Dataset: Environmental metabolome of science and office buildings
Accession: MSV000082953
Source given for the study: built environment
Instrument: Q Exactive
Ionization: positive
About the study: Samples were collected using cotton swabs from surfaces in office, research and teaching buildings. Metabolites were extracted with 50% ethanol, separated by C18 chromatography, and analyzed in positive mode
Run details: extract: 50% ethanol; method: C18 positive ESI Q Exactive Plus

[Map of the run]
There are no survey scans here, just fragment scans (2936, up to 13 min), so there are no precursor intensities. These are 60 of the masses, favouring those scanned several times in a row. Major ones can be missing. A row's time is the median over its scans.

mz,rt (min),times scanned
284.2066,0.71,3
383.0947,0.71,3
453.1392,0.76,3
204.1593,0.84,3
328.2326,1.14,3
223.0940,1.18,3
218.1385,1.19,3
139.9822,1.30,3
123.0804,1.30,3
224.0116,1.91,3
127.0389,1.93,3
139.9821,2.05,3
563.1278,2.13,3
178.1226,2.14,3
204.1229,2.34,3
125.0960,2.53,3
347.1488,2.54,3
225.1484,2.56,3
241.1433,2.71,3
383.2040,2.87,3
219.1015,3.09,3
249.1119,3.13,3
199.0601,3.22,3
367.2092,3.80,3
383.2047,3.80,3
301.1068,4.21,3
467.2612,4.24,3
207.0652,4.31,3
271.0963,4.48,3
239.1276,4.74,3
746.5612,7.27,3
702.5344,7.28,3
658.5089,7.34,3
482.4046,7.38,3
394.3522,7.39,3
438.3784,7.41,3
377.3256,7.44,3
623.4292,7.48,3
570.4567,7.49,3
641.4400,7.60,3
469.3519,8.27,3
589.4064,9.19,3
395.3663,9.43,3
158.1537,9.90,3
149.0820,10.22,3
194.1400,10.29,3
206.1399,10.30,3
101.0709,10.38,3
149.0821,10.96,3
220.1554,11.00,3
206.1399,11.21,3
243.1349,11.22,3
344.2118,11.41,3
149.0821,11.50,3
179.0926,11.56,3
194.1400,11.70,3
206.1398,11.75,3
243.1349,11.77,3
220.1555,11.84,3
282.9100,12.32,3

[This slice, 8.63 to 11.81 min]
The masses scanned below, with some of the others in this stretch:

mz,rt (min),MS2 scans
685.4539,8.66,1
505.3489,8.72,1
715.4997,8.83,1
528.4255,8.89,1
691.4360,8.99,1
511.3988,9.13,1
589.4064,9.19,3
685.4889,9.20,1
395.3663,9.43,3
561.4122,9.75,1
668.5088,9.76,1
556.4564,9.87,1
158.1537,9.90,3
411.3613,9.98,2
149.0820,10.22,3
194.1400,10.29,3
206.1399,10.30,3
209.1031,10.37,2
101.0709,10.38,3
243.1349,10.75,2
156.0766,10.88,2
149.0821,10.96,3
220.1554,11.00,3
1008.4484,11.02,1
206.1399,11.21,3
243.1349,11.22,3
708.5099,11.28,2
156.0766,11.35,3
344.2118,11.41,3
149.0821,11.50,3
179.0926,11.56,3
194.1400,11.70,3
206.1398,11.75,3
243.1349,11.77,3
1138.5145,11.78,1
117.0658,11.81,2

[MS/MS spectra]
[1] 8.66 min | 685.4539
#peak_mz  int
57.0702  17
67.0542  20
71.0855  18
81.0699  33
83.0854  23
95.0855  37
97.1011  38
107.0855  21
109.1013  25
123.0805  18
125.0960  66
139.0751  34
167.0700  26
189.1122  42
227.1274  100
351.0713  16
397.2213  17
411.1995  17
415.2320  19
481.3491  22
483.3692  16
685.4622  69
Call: Candidate ion formulas, none certain: C36H66N2O8P+, score 0.12. Low-mass fragments fit 109.1013 C8H13+, 107.0855 C8H11+, 97.1011 C7H13+, 95.0855 C7H11+, 83.0854 C6H11+, 81.0699 C6H9+, 71.0855 C5H11+, 67.0542 C5H7+, 57.0702 C4H9+.

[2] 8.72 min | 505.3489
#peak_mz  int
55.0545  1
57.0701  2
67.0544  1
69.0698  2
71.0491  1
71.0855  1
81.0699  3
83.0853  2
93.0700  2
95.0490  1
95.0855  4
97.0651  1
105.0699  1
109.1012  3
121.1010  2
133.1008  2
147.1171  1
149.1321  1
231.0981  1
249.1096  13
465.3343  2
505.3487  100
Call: Likely formula C28H50O6 ([M+Na]+, ion C28H50NaO6+).
Peaks: m/z 505.3487 C28H50NaO6+ (precursor) | m/z 249.1096 C12H18NaO4+ | m/z 231.0981 C12H16NaO3+ | m/z 149.1321 C11H17+ | m/z 147.1171 C11H15+ | m/z 133.1008 C10H13+ | m/z 109.1012 C8H13+ | m/z 105.0699 C8H9+ | m/z 97.0651 C6H9O+ | m/z 95.0855 C7H11+ | m/z 95.0490 C6H7O+ | m/z 93.0700 C7H9+ | m/z 83.0853 C6H11+ | m/z 81.0699 C6H9+ | m/z 71.0855 C5H11+ | m/z 71.0491 C4H7O+ | m/z 69.0698 C5H9+ | m/z 67.0544 C5H7+ | m/z 57.0701 C4H9+ | m/z 55.0545 C4H7+

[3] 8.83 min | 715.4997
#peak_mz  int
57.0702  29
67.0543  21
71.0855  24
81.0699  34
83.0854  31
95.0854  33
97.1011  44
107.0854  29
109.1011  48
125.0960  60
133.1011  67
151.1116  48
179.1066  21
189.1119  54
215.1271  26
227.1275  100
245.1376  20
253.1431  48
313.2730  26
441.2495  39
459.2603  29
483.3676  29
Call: Candidate ion formulas, none certain: C40H67N4O7+, score 0.66; C38H72N2O8P+, score 0.15. Top candidate: [M+H]+ of C40H66N4O7. Assuming C40H67N4O7+: assigned product ions: 459.2603 C24H35N4O5+, 441.2495 C24H33N4O4+, 313.2730 C19H37O3+, 253.1431 C14H21O4+, 245.1376 C12H21O5+, 227.1275 C12H19O4+, 215.1271 C11H19O4+, 189.1119 C9H17O4+, 179.1066 C11H15O2+, 151.1116 C10H15O+, 133.1011 C10H13+, 109.1011 C8H13+, 107.0854 C8H11+, 97.1011 C7H13+, 95.0854 C7H11+, 83.0854 C6H11+, 81.0699 C6H9+, 71.0855 C5H11+, 67.0543 C5H7+, 57.0702 C4H9+.

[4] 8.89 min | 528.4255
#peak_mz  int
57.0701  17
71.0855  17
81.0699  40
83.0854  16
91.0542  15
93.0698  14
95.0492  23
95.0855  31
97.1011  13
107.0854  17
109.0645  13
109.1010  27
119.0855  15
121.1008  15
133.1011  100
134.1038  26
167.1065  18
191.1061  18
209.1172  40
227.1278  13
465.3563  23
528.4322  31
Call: Ion formula probably C30H58NO6+.
Peaks: m/z 465.3563 C28H49O5+ | m/z 227.1278 C12H19O4+ | m/z 209.1172 C12H17O3+ | m/z 191.1061 C12H15O2+ | m/z 167.1065 C10H15O2+ | m/z 133.1011 C10H13+ | m/z 119.0855 C9H11+ | m/z 109.1010 C8H13+ | m/z 109.0645 C7H9O+ | m/z 107.0854 C8H11+ | m/z 97.1011 C7H13+ | m/z 95.0855 C7H11+ | m/z 95.0492 C6H7O+ | m/z 93.0698 C7H9+ | m/z 91.0542 C7H7+ | m/z 83.0854 C6H11+ | m/z 81.0699 C6H9+ | m/z 71.0855 C5H11+ | m/z 57.0701 C4H9+

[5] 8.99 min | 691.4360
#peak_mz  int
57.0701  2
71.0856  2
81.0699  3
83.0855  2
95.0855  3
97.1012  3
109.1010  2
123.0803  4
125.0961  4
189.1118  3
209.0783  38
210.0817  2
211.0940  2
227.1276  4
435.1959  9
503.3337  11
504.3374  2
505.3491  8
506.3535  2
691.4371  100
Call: Likely formula C37H64O10 ([M+Na]+, ion C37H64NaO10+). Another ion of the same compound would help confirm this.
Peaks: m/z 691.4371 C37H64NaO10+ (precursor) | m/z 505.3491 C28H50NaO6+ loss of C9H14O4 | m/z 503.3337 C28H48NaO6+ loss of C9H16O4 | m/z 227.1276 C12H19O4+ | m/z 211.0940 C9H16NaO4+ | m/z 209.0783 C9H14NaO4+ | m/z 189.1118 C9H17O4+ | m/z 109.1010 C8H13+ | m/z 97.1012 C7H13+ | m/z 95.0855 C7H11+ | m/z 83.0855 C6H11+ | m/z 81.0699 C6H9+ | m/z 71.0856 C5H11+ | m/z 57.0701 C4H9+

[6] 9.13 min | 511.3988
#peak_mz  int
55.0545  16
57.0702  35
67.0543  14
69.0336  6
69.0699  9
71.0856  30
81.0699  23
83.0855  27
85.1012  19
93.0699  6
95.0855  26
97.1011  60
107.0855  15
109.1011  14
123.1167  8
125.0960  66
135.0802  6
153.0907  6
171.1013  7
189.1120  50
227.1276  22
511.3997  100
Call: Ion formula probably C30H55O6+. Class: Glycerolipids.
Peaks: m/z 511.3997 C30H55O6+ (precursor) | m/z 227.1276 C12H19O4+ | m/z 189.1120 C9H17O4+ | m/z 171.1013 C9H15O3+ | m/z 153.0907 C9H13O2+ | m/z 135.0802 C9H11O+ | m/z 123.1167 C9H15+ | m/z 109.1011 C8H13+ | m/z 107.0855 C8H11+ | m/z 97.1011 C7H13+ | m/z 95.0855 C7H11+ | m/z 93.0699 C7H9+ | m/z 85.1012 C6H13+ | m/z 83.0855 C6H11+ | m/z 81.0699 C6H9+ | m/z 71.0856 C5H11+ | m/z 69.0699 C5H9+ | m/z 69.0336 C4H5O+ | m/z 67.0543 C5H7+ | m/z 57.0702 C4H9+ | m/z 55.0545 C4H7+

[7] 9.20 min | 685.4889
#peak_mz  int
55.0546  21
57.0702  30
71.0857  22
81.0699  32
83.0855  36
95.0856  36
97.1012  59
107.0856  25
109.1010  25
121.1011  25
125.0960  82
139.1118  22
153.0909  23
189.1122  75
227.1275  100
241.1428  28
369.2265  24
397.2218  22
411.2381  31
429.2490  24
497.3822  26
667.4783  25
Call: Ion formula C38H69O10+; adduct and structure open. Another ion of the same compound would help confirm this.
Peaks: m/z 667.4783 C38H67O9+ loss of H2O | m/z 497.3822 C29H53O6+ loss of C9H16O4 | m/z 429.2490 C22H37O8+ | m/z 411.2381 C22H35O7+ | m/z 397.2218 C21H33O7+ | m/z 369.2265 C20H33O6+ | m/z 241.1428 C13H21O4+ | m/z 227.1275 C12H19O4+ | m/z 189.1122 C9H17O4+ | m/z 153.0909 C9H13O2+ | m/z 139.1118 C9H15O+ | m/z 109.1010 C8H13+ | m/z 107.0856 C8H11+ | m/z 97.1012 C7H13+ | m/z 95.0856 C7H11+ | m/z 83.0855 C6H11+ | m/z 81.0699 C6H9+ | m/z 71.0857 C5H11+ | m/z 57.0702 C4H9+ | m/z 55.0546 C4H7+

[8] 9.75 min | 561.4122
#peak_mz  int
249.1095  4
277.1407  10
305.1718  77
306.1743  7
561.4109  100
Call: Likely formula C32H58O6 ([M+Na]+, ion C32H58NaO6+). Class: Fatty Acyls.
Peaks: m/z 561.4109 C32H58NaO6+ (precursor) | m/z 305.1718 C16H26NaO4+ | m/z 277.1407 C14H22NaO4+ | m/z 249.1095 C12H18NaO4+

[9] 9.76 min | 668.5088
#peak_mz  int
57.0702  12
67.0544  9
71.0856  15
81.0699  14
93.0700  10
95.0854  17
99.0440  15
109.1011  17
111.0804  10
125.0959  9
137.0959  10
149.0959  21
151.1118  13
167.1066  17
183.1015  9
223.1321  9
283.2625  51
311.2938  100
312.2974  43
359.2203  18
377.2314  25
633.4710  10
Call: Likely formula C38H66O8 ([M+NH4]+, ion C38H70NO8+).
Peaks: m/z 633.4710 C38H65O7+ loss of H2O + NH3 | m/z 359.2203 C22H31O4+ | m/z 311.2938 C20H39O2+ | m/z 283.2625 C18H35O2+ | m/z 223.1321 C13H19O3+ | m/z 183.1015 C10H15O3+ | m/z 167.1066 C10H15O2+ | m/z 151.1118 C10H15O+ | m/z 149.0959 C10H13O+ | m/z 137.0959 C9H13O+ | m/z 111.0804 C7H11O+ | m/z 109.1011 C8H13+ | m/z 99.0440 C5H7O2+ | m/z 95.0854 C7H11+ | m/z 93.0700 C7H9+ | m/z 81.0699 C6H9+ | m/z 71.0856 C5H11+ | m/z 67.0544 C5H7+ | m/z 57.0702 C4H9+

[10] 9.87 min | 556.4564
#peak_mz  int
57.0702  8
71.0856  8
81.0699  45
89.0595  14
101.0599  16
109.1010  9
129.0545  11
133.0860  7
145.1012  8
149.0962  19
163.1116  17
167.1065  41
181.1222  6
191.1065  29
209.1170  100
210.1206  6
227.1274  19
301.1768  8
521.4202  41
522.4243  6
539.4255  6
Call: Likely formula C32H58O6 ([M+NH4]+, ion C32H62NO6+).
Peaks: m/z 521.4202 C32H57O5+ loss of H2O + NH3 | m/z 227.1274 C12H19O4+ | m/z 209.1170 C12H17O3+ | m/z 191.1065 C12H15O2+ | m/z 181.1222 C11H17O2+ | m/z 167.1065 C10H15O2+ | m/z 163.1116 C11H15O+ | m/z 149.0962 C10H13O+ | m/z 145.1012 C11H13+ | m/z 129.0545 C6H9O3+ | m/z 109.1010 C8H13+ | m/z 101.0599 C5H9O2+ | m/z 81.0699 C6H9+ | m/z 71.0856 C5H11+ | m/z 57.0702 C4H9+

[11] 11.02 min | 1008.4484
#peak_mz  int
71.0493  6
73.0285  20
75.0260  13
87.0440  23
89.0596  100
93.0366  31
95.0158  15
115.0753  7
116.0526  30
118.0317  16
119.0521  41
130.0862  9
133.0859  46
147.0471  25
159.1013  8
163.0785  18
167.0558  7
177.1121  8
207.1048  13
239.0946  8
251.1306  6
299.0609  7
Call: Low-mass fragments fit 167.0558 C6H7N4O2+, 159.1013 C8H15O3+, 133.0859 C6H13O3+, 130.0862 C6H12NO2+, 115.0753 C6H11O2+, 89.0596 C4H9O2+, 87.0440 C4H7O2+, 73.0285 C3H5O2+, 71.0493 C4H7O+. Often a marker: 133.0859 (polyethylene glycol unit), 89.0596 (polyethylene glycol unit); isomers are possible.

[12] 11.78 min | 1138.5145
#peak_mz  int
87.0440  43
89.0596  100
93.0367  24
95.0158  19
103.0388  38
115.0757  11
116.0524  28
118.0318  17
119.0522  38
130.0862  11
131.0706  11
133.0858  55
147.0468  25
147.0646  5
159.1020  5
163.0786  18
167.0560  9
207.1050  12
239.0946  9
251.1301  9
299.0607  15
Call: Low-mass fragments fit 167.0560 C6H7N4O2+, 133.0858 C6H13O3+, 131.0706 C6H11O3+, 130.0862 C6H12NO2+, 115.0757 C6H11O2+, 103.0388 C4H7O3+, 89.0596 C4H9O2+, 87.0440 C4H7O2+. Often a marker: 133.0858 (polyethylene glycol unit), 89.0596 (polyethylene glycol unit); isomers are possible.

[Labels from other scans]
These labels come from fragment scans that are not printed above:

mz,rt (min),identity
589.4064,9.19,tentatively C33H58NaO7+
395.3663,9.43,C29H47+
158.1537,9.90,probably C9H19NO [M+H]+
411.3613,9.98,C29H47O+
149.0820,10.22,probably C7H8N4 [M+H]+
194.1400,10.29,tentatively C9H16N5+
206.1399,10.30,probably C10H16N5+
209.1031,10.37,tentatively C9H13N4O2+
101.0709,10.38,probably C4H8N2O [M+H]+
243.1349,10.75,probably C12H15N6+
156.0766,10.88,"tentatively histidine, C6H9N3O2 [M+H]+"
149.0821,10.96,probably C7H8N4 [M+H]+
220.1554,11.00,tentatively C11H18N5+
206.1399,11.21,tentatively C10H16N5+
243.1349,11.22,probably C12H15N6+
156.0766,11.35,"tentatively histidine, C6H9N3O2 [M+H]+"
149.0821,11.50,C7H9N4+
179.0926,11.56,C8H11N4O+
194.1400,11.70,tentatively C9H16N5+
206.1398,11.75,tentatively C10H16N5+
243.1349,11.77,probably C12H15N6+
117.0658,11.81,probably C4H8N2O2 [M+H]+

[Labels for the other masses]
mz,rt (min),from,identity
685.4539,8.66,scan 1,not assigned
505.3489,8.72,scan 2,probably C28H50O6 [M+Na]+
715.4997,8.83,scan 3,not assigned
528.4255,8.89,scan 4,tentatively C30H58NO6+
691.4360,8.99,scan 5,probably C37H64O10 [M+Na]+
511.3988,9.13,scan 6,tentatively C30H55O6+
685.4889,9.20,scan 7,probably C38H69O10+
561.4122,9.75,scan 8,probably C32H58O6 [M+Na]+
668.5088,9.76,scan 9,probably C38H66O8 [M+NH4]+
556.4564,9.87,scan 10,probably C32H58O6 [M+NH4]+
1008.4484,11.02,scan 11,not assigned
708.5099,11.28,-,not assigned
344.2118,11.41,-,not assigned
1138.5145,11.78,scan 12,not assigned